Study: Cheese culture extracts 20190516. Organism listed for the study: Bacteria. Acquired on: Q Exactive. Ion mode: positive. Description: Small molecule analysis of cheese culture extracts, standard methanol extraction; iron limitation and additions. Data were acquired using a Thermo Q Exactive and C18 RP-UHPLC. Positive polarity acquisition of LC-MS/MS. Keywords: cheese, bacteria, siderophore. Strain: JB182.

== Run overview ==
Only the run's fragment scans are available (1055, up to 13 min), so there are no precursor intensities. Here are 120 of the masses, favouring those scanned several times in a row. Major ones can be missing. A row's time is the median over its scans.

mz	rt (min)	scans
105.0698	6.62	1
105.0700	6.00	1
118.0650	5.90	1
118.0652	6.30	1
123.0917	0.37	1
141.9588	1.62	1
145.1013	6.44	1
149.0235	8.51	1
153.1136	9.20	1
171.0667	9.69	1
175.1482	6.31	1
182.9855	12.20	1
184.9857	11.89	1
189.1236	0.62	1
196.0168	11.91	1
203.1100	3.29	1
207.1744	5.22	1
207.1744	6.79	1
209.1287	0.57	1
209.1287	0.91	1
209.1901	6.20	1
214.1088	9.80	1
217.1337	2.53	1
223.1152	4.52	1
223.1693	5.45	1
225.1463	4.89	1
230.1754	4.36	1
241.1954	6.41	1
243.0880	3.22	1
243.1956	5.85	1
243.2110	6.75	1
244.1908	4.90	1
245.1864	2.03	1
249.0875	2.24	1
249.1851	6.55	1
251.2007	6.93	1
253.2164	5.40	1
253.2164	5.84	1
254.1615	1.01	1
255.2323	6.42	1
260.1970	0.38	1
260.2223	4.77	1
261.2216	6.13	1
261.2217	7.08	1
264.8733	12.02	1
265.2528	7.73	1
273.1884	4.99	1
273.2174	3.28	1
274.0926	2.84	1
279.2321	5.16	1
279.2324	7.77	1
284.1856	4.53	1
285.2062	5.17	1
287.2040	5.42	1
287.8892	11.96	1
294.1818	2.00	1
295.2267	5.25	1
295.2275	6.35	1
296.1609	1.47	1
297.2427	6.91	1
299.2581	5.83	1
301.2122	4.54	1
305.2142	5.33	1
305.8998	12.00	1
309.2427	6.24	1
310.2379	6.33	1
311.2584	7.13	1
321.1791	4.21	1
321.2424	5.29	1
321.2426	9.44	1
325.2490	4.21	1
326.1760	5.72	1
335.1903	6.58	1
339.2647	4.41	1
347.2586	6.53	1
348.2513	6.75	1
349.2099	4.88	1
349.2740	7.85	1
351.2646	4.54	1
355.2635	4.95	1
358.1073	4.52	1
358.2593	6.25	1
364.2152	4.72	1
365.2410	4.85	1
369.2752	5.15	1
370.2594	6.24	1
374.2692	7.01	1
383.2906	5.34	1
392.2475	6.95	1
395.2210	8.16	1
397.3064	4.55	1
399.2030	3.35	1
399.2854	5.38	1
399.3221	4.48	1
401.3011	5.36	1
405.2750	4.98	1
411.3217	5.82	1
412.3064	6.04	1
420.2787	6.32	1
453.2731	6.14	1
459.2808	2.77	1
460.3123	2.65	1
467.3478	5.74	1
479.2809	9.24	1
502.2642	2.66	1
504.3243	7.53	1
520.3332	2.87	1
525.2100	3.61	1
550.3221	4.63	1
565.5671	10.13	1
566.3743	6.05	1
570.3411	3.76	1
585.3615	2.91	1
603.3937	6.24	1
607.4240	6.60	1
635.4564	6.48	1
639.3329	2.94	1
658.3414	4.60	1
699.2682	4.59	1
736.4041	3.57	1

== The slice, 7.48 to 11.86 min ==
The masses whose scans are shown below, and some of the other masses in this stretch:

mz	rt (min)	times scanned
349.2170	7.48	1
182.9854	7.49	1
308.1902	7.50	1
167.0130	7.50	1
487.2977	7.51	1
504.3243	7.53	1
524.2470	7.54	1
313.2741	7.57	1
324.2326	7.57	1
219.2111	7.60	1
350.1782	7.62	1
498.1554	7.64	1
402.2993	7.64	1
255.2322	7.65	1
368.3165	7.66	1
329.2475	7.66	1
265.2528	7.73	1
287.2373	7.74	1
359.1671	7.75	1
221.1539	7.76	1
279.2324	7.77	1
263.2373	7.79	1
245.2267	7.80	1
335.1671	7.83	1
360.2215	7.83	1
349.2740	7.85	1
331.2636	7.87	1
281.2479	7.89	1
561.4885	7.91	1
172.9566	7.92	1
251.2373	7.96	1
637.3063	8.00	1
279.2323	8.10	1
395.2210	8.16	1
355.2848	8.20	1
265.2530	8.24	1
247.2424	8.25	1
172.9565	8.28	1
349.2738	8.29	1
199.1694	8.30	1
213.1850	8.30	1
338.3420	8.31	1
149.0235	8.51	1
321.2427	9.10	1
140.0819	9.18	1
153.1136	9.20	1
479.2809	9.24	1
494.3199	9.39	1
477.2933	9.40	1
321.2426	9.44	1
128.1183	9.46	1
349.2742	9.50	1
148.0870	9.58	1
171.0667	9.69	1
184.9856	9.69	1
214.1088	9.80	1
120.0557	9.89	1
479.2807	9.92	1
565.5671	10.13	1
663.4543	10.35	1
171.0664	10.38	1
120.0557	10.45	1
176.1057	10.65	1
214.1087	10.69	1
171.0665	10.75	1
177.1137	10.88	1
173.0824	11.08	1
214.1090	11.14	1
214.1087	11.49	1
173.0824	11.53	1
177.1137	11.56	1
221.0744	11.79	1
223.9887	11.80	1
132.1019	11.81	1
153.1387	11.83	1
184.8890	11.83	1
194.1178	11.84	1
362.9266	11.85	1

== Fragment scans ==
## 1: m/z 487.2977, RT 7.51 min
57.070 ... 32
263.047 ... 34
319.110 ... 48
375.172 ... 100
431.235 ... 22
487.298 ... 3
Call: Tentatively CC(C)(C)c1cc2c(c(C(C)(C)C)c1)OP(=O)(O)Oc1c(cc(C(C)(C)C)cc1C(C)(C)C)C2 (C29H43O4P, [M+H]+). (p = 0.54).
Chance of each structure for C29H43O4P [M+H]+:
0.54 CC(C)(C)c1cc2c(c(C(C)(C)C)c1)OP(=O)(O)Oc1c(cc(C(C)(C)C)cc1C(C)(C)C)C2
0.04 CC(C)(C)c1ccc2c(C(C)(C)C)c1Cc1c(C(C)(C)C)ccc(c1C(C)(C)C)OP(=O)(O)O2
0.04 COP1(=O)Oc2c(cc(C(C)(C)C)cc2C(C)(C)C)-c2cc(C(C)(C)C)cc(C(C)(C)C)c2O1
0.04 CC(C)(C)c1cc2c(c(C(C)(C)C)c1)Cc1c(cc(C(C)(C)C)cc1C(C)(C)C)OP(=O)(O)O2
0.34 other
Fragment ions:
487.298 = C29H44O4P+ (precursor)
431.235 = C25H36O4P+ loss of C4H8
375.172 = C21H28O4P+
319.110 = C17H20O4P+
263.047 = C13H12O4P+
57.070 = C4H9+

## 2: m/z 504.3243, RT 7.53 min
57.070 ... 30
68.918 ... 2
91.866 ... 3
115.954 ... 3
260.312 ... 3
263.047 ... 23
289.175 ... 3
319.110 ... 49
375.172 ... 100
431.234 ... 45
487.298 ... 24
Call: Elutes with scan 1, and together they fit one molecule, C29H43O4P, as [M+H]+ there and [M+NH4]+ here. Tentatively CC(C)(C)c1cc2c(c(C(C)(C)C)c1)OP(=O)(O)Oc1c(cc(C(C)(C)C)cc1C(C)(C)C)C2 (C29H43O4P, [M+NH4]+). (p = 0.62).
Chance of each structure for C29H43O4P [M+NH4]+:
0.62 CC(C)(C)c1cc2c(c(C(C)(C)C)c1)OP(=O)(O)Oc1c(cc(C(C)(C)C)cc1C(C)(C)C)C2
0.38 other
Fragment ions:
487.298 = C29H44O4P+ loss of NH3
431.234 = C25H36O4P+ loss of C4H11N
375.172 = C21H28O4P+
319.110 = C17H20O4P+
263.047 = C13H12O4P+
57.070 = C4H9+

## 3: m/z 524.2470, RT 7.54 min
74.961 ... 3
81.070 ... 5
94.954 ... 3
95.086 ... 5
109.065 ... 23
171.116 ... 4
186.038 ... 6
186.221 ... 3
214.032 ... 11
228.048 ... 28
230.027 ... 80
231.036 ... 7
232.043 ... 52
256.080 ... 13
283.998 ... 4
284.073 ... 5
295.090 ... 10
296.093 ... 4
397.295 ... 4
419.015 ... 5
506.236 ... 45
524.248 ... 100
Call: Losses from the precursor: H2O to 506.236. By mass alone: 109.065 C7H9O+, 95.086 C7H11+, 81.070 C6H9+.

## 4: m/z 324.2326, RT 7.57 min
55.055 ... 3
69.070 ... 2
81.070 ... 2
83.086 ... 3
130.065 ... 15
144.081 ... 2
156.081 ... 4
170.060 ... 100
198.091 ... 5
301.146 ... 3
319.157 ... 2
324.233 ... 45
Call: The ion is C22H30NO+. (p = 0.96).
Fragment ions:
324.233 = C22H30NO+ (precursor)
198.091 = C13H12NO+
170.060 = C11H8NO+
130.065 = C9H8N+

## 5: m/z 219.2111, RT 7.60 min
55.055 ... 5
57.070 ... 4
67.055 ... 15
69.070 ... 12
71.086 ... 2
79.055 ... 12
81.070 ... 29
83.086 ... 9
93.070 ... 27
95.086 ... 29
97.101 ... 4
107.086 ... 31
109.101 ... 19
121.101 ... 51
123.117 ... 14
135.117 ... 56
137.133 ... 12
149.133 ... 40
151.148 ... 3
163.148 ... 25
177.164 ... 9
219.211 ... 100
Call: The ion is C16H27+. (p = 1.00).
Fragment ions:
219.211 = C16H27+ (precursor)
177.164 = C13H21+ loss of C3H6
163.148 = C12H19+ loss of C4H8
151.148 = C11H19+ loss of C5H8
149.133 = C11H17+ loss of C5H10
137.133 = C10H17+ loss of C6H10
135.117 = C10H15+ loss of C6H12
123.117 = C9H15+ loss of C7H12
121.101 = C9H13+ loss of C7H14
109.101 = C8H13+
107.086 = C8H11+
97.101 = C7H13+
95.086 = C7H11+
93.070 = C7H9+
83.086 = C6H11+
81.070 = C6H9+
79.055 = C6H7+
69.070 = C5H9+
67.055 = C5H7+
57.070 = C4H9+
55.055 = C4H7+

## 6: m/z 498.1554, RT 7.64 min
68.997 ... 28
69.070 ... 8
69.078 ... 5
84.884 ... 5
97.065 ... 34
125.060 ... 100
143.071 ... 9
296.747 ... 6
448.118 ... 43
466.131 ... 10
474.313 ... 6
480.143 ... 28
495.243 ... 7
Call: Ion formula probably C29H24NO7+. (p = 0.70).
Fragment ions:
480.143 = C29H22NO6+ loss of H2O
448.118 = C28H18NO5+
143.071 = C7H11O3+
125.060 = C7H9O2+
97.065 = C6H9O+
69.070 = C5H9+
68.997 = C3HO2+

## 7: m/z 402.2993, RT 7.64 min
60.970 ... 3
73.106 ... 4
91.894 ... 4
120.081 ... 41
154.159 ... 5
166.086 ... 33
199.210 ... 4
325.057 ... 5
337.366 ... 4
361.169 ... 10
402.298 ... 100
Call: Ion formula probably C23H41NNaO3+. Another ion of the same compound would help confirm this. (p = 0.53).
Fragment ions:
402.298 = C23H41NNaO3+ (precursor)
166.086 = C9H12NO2+
154.159 = C10H20N+
120.081 = C8H10N+

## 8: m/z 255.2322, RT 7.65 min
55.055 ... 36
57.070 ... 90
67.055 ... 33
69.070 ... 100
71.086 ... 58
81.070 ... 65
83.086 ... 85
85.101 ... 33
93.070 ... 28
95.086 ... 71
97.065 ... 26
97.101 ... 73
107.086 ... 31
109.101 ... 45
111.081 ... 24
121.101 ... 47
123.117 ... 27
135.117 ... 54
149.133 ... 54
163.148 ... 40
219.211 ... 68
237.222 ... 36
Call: The ion is C16H31O2+. (p = 1.00). Class: Fatty Acyls.
Fragment ions:
237.222 = C16H29O+ loss of H2O
219.211 = C16H27+ loss of 2 H2O
135.117 = C10H15+
123.117 = C9H15+
121.101 = C9H13+
111.081 = C7H11O+
109.101 = C8H13+
107.086 = C8H11+
97.101 = C7H13+
97.065 = C6H9O+
95.086 = C7H11+
93.070 = C7H9+
85.101 = C6H13+
83.086 = C6H11+
81.070 = C6H9+
71.086 = C5H11+
69.070 = C5H9+
67.055 = C5H7+
57.070 = C4H9+
55.055 = C4H7+

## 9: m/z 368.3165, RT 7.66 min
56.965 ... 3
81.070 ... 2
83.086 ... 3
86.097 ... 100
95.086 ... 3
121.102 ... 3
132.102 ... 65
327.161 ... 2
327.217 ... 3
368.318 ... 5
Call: [M+H]+ of FA 16:1 amide of leucine, C22H41NO3. (p = 0.94).
Fragment ions:
368.318 = C22H42NO3+ (precursor)
132.102 = C6H14NO2+
86.097 = C5H12N+

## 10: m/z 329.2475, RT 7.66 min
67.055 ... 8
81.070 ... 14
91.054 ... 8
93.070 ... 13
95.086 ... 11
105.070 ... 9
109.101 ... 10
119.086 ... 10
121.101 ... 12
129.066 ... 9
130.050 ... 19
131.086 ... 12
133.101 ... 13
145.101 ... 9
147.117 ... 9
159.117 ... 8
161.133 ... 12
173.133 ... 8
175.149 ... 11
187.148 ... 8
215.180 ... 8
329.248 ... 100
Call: The ion is C22H33O2+. (p = 1.00).
Fragment ions:
329.248 = C22H33O2+ (precursor)
215.180 = C16H23+
187.148 = C14H19+
175.149 = C13H19+
173.133 = C13H17+
161.133 = C12H17+
159.117 = C12H15+
147.117 = C11H15+
145.101 = C11H13+
133.101 = C10H13+
131.086 = C10H11+
121.101 = C9H13+
119.086 = C9H11+
109.101 = C8H13+
105.070 = C8H9+
95.086 = C7H11+
93.070 = C7H9+
91.054 = C7H7+
81.070 = C6H9+
67.055 = C5H7+

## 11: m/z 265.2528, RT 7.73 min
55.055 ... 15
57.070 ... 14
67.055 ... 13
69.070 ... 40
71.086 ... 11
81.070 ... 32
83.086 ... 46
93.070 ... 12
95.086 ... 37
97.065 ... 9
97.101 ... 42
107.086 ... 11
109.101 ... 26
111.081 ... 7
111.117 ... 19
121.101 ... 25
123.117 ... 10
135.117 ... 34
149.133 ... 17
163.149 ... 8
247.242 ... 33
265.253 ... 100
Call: The ion is C18H33O+. (p = 1.00).
Fragment ions:
265.253 = C18H33O+ (precursor)
247.242 = C18H31+ loss of H2O
163.149 = C12H19+
149.133 = C11H17+
135.117 = C10H15+
123.117 = C9H15+
121.101 = C9H13+
111.117 = C8H15+
111.081 = C7H11O+
109.101 = C8H13+
107.086 = C8H11+
97.101 = C7H13+
97.065 = C6H9O+
95.086 = C7H11+
93.070 = C7H9+
83.086 = C6H11+
81.070 = C6H9+
71.086 = C5H11+
69.070 = C5H9+
67.055 = C5H7+
57.070 = C4H9+
55.055 = C4H7+

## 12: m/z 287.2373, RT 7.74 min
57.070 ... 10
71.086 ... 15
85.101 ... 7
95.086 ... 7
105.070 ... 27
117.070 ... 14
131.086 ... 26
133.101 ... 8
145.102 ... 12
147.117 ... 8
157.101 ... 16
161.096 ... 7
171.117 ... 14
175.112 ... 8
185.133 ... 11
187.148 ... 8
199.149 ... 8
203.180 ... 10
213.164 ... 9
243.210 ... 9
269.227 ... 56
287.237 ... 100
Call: Ion C20H31O+, likely [M+H-H2O]+ of C20H32O2; structure open. (p = 0.86).
Fragment ions:
287.237 = C20H31O+ (precursor)
269.227 = C20H29+ loss of H2O
213.164 = C16H21+ loss of C4H10O
203.180 = C15H23+ loss of C5H8O
199.149 = C15H19+ loss of C5H12O
187.148 = C14H19+
185.133 = C14H17+
175.112 = C12H15O+
171.117 = C13H15+
161.096 = C11H13O+
157.101 = C12H13+
147.117 = C11H15+
145.102 = C11H13+
133.101 = C10H13+
131.086 = C10H11+
117.070 = C9H9+
105.070 = C8H9+
95.086 = C7H11+
85.101 = C6H13+
71.086 = C5H11+
57.070 = C4H9+

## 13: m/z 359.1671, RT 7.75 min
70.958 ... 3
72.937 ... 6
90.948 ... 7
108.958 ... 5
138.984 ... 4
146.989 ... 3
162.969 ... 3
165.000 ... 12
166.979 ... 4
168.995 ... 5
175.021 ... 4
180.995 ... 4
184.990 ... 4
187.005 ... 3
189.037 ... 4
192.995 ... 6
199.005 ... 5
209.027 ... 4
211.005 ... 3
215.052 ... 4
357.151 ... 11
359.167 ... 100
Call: Unassigned.

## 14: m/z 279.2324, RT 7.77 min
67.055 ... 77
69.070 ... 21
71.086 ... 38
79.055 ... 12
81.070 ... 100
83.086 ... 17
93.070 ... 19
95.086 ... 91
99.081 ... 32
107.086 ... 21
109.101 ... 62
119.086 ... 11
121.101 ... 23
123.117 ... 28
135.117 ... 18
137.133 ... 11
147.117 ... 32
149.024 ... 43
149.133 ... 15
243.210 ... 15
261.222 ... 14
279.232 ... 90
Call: The ion is C18H31O2+. (p = 1.00).
Fragment ions:
279.232 = C18H31O2+ (precursor)
261.222 = C18H29O+ loss of H2O
243.210 = C18H27+ loss of 2 H2O
149.133 = C11H17+
147.117 = C11H15+
137.133 = C10H17+
135.117 = C10H15+
123.117 = C9H15+
121.101 = C9H13+
119.086 = C9H11+
109.101 = C8H13+
107.086 = C8H11+
99.081 = C6H11O+
95.086 = C7H11+
93.070 = C7H9+
83.086 = C6H11+
81.070 = C6H9+
79.055 = C6H7+
71.086 = C5H11+
69.070 = C5H9+
67.055 = C5H7+

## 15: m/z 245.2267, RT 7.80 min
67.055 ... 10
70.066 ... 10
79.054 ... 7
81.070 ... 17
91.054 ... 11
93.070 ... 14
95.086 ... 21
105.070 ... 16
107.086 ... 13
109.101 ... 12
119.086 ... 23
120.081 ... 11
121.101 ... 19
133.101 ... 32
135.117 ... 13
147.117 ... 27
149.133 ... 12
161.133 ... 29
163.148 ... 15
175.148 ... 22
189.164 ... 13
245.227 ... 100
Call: Level 4: C18H29+.
Fragment ions:
245.227 = C18H29+ (precursor)
189.164 = C14H21+ loss of C4H8
175.148 = C13H19+ loss of C5H10
163.148 = C12H19+ loss of C6H10
161.133 = C12H17+ loss of C6H12
149.133 = C11H17+ loss of C7H12
147.117 = C11H15+ loss of C7H14
135.117 = C10H15+
133.101 = C10H13+
121.101 = C9H13+
119.086 = C9H11+
109.101 = C8H13+
107.086 = C8H11+
105.070 = C8H9+
95.086 = C7H11+
93.070 = C7H9+
91.054 = C7H7+
81.070 = C6H9+
79.054 = C6H7+
67.055 = C5H7+

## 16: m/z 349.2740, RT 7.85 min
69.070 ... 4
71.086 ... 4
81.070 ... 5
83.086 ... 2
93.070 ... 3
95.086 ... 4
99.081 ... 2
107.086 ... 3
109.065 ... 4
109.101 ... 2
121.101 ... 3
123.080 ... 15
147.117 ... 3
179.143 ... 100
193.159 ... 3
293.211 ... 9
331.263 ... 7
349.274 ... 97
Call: Ion C22H37O3+, likely [M+H]+ of C22H36O3; structure open. (p = 0.80).
Chance of each structure for C22H36O3 [M+H]+:
0.20 12,15-Epoxy-13,14-dimethyleicosa-10,12,14-trienoic acid, CCCCCc1oc(C=CCCCCCCCCC(=O)O)c(C)c1C
0.80 other
Fragment ions:
349.274 = C22H37O3+ (precursor)
331.263 = C22H35O2+ loss of H2O
293.211 = C18H29O3+ loss of C4H8
179.143 = C12H19O+
123.080 = C8H11O+
109.065 = C7H9O+
95.086 = C7H11+
81.070 = C6H9+

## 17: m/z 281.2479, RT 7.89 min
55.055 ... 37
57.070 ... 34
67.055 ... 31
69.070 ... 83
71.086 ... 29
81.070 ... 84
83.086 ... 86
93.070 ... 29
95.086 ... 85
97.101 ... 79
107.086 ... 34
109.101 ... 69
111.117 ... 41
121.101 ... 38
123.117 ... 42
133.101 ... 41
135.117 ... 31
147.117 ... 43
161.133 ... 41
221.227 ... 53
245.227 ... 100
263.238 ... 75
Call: The ion is C18H33O2+. (p = 1.00).
Fragment ions:
263.238 = C18H31O+ loss of H2O
245.227 = C18H29+ loss of 2 H2O
221.227 = C16H29+ loss of C2H4O2
147.117 = C11H15+
135.117 = C10H15+
133.101 = C10H13+
123.117 = C9H15+
121.101 = C9H13+
111.117 = C8H15+
109.101 = C8H13+
107.086 = C8H11+
97.101 = C7H13+
95.086 = C7H11+
93.070 = C7H9+
83.086 = C6H11+
81.070 = C6H9+
71.086 = C5H11+
69.070 = C5H9+
67.055 = C5H7+
57.070 = C4H9+
55.055 = C4H7+

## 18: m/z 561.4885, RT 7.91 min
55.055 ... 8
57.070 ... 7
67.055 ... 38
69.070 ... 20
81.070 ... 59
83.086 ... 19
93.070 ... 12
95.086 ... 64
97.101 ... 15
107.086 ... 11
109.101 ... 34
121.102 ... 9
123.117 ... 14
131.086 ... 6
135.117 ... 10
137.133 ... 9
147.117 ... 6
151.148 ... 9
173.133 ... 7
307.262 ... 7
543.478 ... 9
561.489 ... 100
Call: The ion is C36H65O4+. (p = 1.00).
Fragment ions:
561.489 = C36H65O4+ (precursor)
543.478 = C36H63O3+ loss of H2O
173.133 = C13H17+
151.148 = C11H19+
147.117 = C11H15+
137.133 = C10H17+
135.117 = C10H15+
131.086 = C10H11+
123.117 = C9H15+
121.102 = C9H13+
109.101 = C8H13+
107.086 = C8H11+
97.101 = C7H13+
95.086 = C7H11+
93.070 = C7H9+
83.086 = C6H11+
81.070 = C6H9+
69.070 = C5H9+
67.055 = C5H7+
57.070 = C4H9+
55.055 = C4H7+

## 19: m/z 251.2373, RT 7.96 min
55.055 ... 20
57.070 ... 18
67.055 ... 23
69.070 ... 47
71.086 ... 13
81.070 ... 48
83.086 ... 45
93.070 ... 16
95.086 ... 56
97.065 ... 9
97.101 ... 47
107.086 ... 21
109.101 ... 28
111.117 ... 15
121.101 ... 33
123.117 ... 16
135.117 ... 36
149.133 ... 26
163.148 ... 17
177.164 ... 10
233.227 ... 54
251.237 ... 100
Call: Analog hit: FA 18:1 | [M+H-H2O]+ | delta -14.0157 | -CH2. That gives C17H31O+.
Fragment ions:
251.237 = C17H31O+ (precursor)
233.227 = C17H29+ loss of H2O
177.164 = C13H21+ loss of C4H10O
163.148 = C12H19+ loss of C5H12O
149.133 = C11H17+
135.117 = C10H15+
123.117 = C9H15+
121.101 = C9H13+
111.117 = C8H15+
109.101 = C8H13+
107.086 = C8H11+
97.101 = C7H13+
97.065 = C6H9O+
95.086 = C7H11+
93.070 = C7H9+
83.086 = C6H11+
81.070 = C6H9+
71.086 = C5H11+
69.070 = C5H9+
67.055 = C5H7+
57.070 = C4H9+
55.055 = C4H7+

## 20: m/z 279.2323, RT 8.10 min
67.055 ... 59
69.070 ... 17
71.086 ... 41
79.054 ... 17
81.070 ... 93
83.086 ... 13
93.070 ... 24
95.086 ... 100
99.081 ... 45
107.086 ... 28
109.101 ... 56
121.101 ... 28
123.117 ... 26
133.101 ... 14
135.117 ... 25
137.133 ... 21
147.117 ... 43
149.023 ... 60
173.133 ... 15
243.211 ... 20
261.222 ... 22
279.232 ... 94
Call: The ion is C18H31O2+. (p = 1.00). Class: Fatty Acyls.
Fragment ions:
279.232 = C18H31O2+ (precursor)
261.222 = C18H29O+ loss of H2O
243.211 = C18H27+ loss of 2 H2O
147.117 = C11H15+
137.133 = C10H17+
135.117 = C10H15+
133.101 = C10H13+
123.117 = C9H15+
121.101 = C9H13+
109.101 = C8H13+
107.086 = C8H11+
99.081 = C6H11O+
95.086 = C7H11+
93.070 = C7H9+
83.086 = C6H11+
81.070 = C6H9+
79.054 = C6H7+
71.086 = C5H11+
69.070 = C5H9+
67.055 = C5H7+

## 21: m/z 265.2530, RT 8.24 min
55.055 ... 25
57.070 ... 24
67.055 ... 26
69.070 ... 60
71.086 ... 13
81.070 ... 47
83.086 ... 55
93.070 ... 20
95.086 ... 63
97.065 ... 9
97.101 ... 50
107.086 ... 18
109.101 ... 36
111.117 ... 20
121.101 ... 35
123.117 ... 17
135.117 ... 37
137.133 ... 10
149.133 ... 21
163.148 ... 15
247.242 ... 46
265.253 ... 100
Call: The ion is C18H33O+. (p = 1.00).
Fragment ions:
265.253 = C18H33O+ (precursor)
247.242 = C18H31+ loss of H2O
163.148 = C12H19+
149.133 = C11H17+
137.133 = C10H17+
135.117 = C10H15+
123.117 = C9H15+
121.101 = C9H13+
111.117 = C8H15+
109.101 = C8H13+
107.086 = C8H11+
97.101 = C7H13+
97.065 = C6H9O+
95.086 = C7H11+
93.070 = C7H9+
83.086 = C6H11+
81.070 = C6H9+
71.086 = C5H11+
69.070 = C5H9+
67.055 = C5H7+
57.070 = C4H9+
55.055 = C4H7+

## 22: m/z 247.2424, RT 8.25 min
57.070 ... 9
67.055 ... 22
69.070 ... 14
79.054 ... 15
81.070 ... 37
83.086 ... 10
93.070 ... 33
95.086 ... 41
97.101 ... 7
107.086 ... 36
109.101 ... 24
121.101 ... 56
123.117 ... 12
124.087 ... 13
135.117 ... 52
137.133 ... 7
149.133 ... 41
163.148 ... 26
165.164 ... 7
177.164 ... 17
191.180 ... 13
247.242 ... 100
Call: The ion is C18H31+. (p = 1.00).
Fragment ions:
247.242 = C18H31+ (precursor)
191.180 = C14H23+ loss of C4H8
177.164 = C13H21+ loss of C5H10
165.164 = C12H21+ loss of C6H10
163.148 = C12H19+ loss of C6H12
149.133 = C11H17+ loss of C7H14
137.133 = C10H17+
135.117 = C10H15+
123.117 = C9H15+
121.101 = C9H13+
109.101 = C8H13+
107.086 = C8H11+
97.101 = C7H13+
95.086 = C7H11+
93.070 = C7H9+
83.086 = C6H11+
81.070 = C6H9+
79.054 = C6H7+
69.070 = C5H9+
67.055 = C5H7+
57.070 = C4H9+

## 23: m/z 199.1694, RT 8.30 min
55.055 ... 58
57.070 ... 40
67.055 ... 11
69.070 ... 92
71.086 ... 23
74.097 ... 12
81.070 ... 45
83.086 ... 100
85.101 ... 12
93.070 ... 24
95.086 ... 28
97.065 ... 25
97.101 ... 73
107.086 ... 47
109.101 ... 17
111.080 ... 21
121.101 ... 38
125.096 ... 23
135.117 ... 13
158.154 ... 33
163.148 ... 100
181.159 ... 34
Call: The ion is C12H23O2+. (p = 1.00).
Fragment ions:
181.159 = C12H21O+ loss of H2O
163.148 = C12H19+ loss of 2 H2O
135.117 = C10H15+
125.096 = C8H13O+ loss of C4H10O
121.101 = C9H13+
111.080 = C7H11O+ loss of C5H12O
109.101 = C8H13+ loss of C4H10O2
107.086 = C8H11+
97.101 = C7H13+
97.065 = C6H9O+
95.086 = C7H11+
93.070 = C7H9+
85.101 = C6H13+
83.086 = C6H11+
81.070 = C6H9+
71.086 = C5H11+
69.070 = C5H9+
67.055 = C5H7+
57.070 = C4H9+
55.055 = C4H7+

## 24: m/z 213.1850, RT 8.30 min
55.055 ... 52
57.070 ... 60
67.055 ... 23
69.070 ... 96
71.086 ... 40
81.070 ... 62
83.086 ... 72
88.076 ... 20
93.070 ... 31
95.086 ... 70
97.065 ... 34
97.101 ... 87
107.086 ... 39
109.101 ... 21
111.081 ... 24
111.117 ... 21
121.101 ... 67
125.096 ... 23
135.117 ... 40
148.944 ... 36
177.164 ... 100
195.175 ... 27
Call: The ion is C13H25O2+. (p = 1.00).
Chance of each structure:
0.04 13-Hydroxytridecanoic acid, O=C(O)CCCCCCCCCCCCO as [M+H-H2O]+
0.04 delta-Tridecalactone, CCCCCCCCC1CCCC(=O)O1 as [M+H]+
0.03 8-hydroxytridecanoic acid, CCCCCC(O)CCCCCCC(=O)O as [M+H-H2O]+
0.89 other
Fragment ions:
195.175 = C13H23O+ loss of H2O
177.164 = C13H21+ loss of 2 H2O
135.117 = C10H15+
125.096 = C8H13O+ loss of C5H12O
111.117 = C8H15+
111.081 = C7H11O+
109.101 = C8H13+
107.086 = C8H11+
97.101 = C7H13+
97.065 = C6H9O+
95.086 = C7H11+
93.070 = C7H9+
83.086 = C6H11+
81.070 = C6H9+
71.086 = C5H11+
69.070 = C5H9+
67.055 = C5H7+
57.070 = C4H9+
55.055 = C4H7+

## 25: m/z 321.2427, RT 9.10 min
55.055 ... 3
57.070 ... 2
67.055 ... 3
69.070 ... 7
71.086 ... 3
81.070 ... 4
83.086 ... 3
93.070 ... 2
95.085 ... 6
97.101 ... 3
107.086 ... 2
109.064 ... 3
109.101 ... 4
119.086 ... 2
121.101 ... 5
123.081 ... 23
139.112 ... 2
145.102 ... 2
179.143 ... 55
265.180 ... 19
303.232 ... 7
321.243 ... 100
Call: Ion C20H33O3+, likely [M+H]+ of C20H32O3; structure open. (p = 0.74).
Fragment ions:
321.243 = C20H33O3+ (precursor)
303.232 = C20H31O2+ loss of H2O
265.180 = C16H25O3+ loss of C4H8
179.143 = C12H19O+
145.102 = C11H13+
139.112 = C9H15O+
123.081 = C8H11O+
121.101 = C9H13+
109.101 = C8H13+
109.064 = C7H9O+
107.086 = C8H11+
97.101 = C7H13+
95.085 = C7H11+
93.070 = C7H9+
83.086 = C6H11+
81.070 = C6H9+
71.086 = C5H11+
69.070 = C5H9+
67.055 = C5H7+
57.070 = C4H9+
55.055 = C4H7+

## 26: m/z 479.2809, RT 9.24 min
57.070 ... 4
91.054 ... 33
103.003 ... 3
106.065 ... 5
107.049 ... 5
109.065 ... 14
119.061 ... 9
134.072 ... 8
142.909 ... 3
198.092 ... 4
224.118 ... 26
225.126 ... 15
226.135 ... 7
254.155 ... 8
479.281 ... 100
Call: The ion is C31H35N4O+. (p = 0.96).
Fragment ions:
479.281 = C31H35N4O+ (precursor)
254.155 = C17H20NO+
226.135 = C14H16N3+
225.126 = C14H15N3+•
224.118 = C14H14N3+
198.092 = C13H12NO+
134.072 = C7H8N3+
119.061 = C7H7N2+
109.065 = C7H9O+
107.049 = C7H7O+
106.065 = C7H8N+
91.054 = C7H7+
57.070 = C4H9+

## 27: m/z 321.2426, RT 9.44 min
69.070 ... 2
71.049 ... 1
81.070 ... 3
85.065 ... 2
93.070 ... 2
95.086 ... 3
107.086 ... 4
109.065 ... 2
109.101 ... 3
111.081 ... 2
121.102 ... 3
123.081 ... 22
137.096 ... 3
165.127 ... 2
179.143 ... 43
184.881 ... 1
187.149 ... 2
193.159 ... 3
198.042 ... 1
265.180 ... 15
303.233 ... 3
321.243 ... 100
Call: The ion is C20H33O3+. (p = 1.00).
Fragment ions:
321.243 = C20H33O3+ (precursor)
303.233 = C20H31O2+ loss of H2O
265.180 = C16H25O3+ loss of C4H8
193.159 = C13H21O+
179.143 = C12H19O+
137.096 = C9H13O+
123.081 = C8H11O+
121.102 = C9H13+
109.101 = C8H13+
109.065 = C7H9O+
107.086 = C8H11+
95.086 = C7H11+
93.070 = C7H9+
85.065 = C5H9O+
81.070 = C6H9+
69.070 = C5H9+

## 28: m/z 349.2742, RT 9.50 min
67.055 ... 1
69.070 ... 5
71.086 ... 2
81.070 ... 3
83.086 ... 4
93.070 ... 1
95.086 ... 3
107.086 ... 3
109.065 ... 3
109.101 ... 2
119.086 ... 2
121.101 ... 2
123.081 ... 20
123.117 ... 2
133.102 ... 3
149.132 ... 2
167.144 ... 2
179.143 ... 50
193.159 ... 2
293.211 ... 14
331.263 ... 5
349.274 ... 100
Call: The ion is C22H37O3+. (p = 0.99).
Fragment ions:
349.274 = C22H37O3+ (precursor)
331.263 = C22H35O2+ loss of H2O
293.211 = C18H29O3+ loss of C4H8
179.143 = C12H19O+
133.102 = C10H13+
123.081 = C8H11O+
121.101 = C9H13+
109.101 = C8H13+
109.065 = C7H9O+
107.086 = C8H11+
95.086 = C7H11+
83.086 = C6H11+
81.070 = C6H9+
69.070 = C5H9+

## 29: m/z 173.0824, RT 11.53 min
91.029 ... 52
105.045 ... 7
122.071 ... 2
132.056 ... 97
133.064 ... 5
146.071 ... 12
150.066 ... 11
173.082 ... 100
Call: The ion is C9H9N4+. (p = 0.96).
Fragment ions:
173.082 = C9H9N4+ (precursor)
146.071 = C8H8N3+ loss of HCN
132.056 = C7H6N3+ loss of C2H3N
105.045 = C6H5N2+ loss of C3H4N2
91.029 = C5H3N2+ loss of C4H6N2

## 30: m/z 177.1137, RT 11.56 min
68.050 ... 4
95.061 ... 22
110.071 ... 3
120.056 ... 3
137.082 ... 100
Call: The ion is C9H13N4+. (p = 1.00).
Fragment ions:
137.082 = C6H9N4+ loss of C3H4
95.061 = C5H7N2+ loss of C4H6N2
68.050 = C4H6N+

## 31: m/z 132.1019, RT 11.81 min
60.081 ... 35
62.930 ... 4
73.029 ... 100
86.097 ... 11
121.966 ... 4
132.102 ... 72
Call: The ion is C6H14NO2+. (p = 1.00).
Chance of each structure for C6H14NO2 [M]+:
0.46 2-formyloxyethyl(trimethyl)azanium, C[N+](C)(C)CCOC=O
0.54 other
Fragment ions:
132.102 = C6H14NO2+ (precursor)
86.097 = C5H12N+ loss of CH2O2
73.029 = C3H5O2+ loss of C3H9N
60.081 = C3H10N+ loss of C3H4O2

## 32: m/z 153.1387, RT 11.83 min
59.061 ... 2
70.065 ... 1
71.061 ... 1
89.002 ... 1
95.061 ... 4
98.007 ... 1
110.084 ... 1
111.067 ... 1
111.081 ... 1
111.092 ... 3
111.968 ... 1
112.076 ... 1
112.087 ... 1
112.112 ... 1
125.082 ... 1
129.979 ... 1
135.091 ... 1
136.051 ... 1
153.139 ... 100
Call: The ion is C9H17N2+. (p = 0.98).
Fragment ions:
153.139 = C9H17N2+ (precursor)
112.112 = C7H14N+ loss of C2H3N
111.092 = C6H11N2+ loss of C3H6
95.061 = C5H7N2+ loss of C4H10
71.061 = C3H7N2+ loss of C6H10
70.065 = C4H8N+ loss of C5H9N
59.061 = C2H7N2+ loss of C7H10

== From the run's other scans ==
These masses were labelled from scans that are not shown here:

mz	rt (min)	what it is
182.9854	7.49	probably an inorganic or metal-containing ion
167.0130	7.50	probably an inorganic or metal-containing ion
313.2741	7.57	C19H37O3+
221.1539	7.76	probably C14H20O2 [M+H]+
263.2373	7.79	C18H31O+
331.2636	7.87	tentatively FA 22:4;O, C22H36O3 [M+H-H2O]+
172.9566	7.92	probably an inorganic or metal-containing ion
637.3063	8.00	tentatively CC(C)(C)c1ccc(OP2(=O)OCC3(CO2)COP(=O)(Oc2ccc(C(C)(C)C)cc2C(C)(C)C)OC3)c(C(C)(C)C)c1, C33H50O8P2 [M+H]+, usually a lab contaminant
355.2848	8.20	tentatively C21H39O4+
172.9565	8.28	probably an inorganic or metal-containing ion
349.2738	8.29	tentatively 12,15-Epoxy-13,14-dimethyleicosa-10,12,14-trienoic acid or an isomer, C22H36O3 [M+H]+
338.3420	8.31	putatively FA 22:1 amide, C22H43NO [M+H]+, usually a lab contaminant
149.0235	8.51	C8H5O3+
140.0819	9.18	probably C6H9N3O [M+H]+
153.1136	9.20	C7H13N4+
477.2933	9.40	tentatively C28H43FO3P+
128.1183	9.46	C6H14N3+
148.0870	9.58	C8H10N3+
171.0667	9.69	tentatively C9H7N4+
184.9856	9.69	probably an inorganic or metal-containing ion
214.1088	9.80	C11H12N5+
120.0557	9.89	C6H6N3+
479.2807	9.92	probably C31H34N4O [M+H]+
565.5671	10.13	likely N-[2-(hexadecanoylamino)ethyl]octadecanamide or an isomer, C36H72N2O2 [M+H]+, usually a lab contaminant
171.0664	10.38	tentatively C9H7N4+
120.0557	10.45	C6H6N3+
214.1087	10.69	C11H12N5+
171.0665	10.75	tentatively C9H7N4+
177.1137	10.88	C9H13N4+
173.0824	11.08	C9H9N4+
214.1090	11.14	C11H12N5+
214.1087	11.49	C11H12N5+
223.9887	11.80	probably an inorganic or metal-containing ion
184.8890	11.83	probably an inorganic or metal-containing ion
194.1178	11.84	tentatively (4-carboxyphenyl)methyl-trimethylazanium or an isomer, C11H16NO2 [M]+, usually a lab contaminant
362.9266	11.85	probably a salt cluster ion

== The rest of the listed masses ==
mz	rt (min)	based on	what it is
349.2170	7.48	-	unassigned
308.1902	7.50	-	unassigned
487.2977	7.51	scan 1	tentatively CC(C)(C)c1cc2c(c(C(C)(C)C)c1)OP(=O)(O)Oc1c(cc(C(C)(C)C)cc1C(C)(C)C)C2, C29H43O4P [M+H]+, usually a lab contaminant
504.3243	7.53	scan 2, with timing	probably [M+NH4]+ of the molecule that gives 487.2977 (C29H43O4P), usually a lab contaminant
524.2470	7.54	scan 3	unassigned
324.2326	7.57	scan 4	C22H30NO+
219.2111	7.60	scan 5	C16H27+
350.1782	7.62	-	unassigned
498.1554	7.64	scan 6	tentatively C29H24NO7+
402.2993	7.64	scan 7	tentatively C23H41NNaO3+
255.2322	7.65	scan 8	C16H31O2+
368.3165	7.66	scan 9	FA 16:1 amide of leucine, C22H41NO3 [M+H]+
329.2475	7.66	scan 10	C22H33O2+
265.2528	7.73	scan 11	C18H33O+
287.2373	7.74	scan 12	probably C20H32O2 [M+H-H2O]+
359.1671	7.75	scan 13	unassigned
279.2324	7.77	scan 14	C18H31O2+
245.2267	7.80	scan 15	C18H29+
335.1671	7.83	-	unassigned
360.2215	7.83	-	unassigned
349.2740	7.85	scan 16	probably C22H36O3 [M+H]+
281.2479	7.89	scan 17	C18H33O2+
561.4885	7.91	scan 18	C36H65O4+
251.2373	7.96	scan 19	C17H31O+
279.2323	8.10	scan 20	C18H31O2+
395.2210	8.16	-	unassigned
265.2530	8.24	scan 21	C18H33O+
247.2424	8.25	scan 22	C18H31+
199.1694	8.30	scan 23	C12H23O2+
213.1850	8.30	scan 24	C13H25O2+
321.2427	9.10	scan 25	probably C20H32O3 [M+H]+
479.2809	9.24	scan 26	C31H35N4O+
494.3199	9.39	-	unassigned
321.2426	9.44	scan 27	C20H33O3+
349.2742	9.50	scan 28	C22H37O3+
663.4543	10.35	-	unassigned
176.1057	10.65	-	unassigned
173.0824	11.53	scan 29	C9H9N4+
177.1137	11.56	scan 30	C9H13N4+
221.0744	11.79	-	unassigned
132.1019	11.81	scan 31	C6H14NO2+
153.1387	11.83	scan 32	C9H17N2+

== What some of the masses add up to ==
- At 7.51 min, 2 masses probably come from one molecule, tentatively CC(C)(C)c1cc2c(c(C(C)(C)C)c1)OP(=O)(O)Oc1c(cc(C(C)(C)C)cc1C(C)(C)C)C2 (C29H43O4P), usually a lab contaminant: 487.2977 [M+H]+ and 504.3243 [M+NH4]+.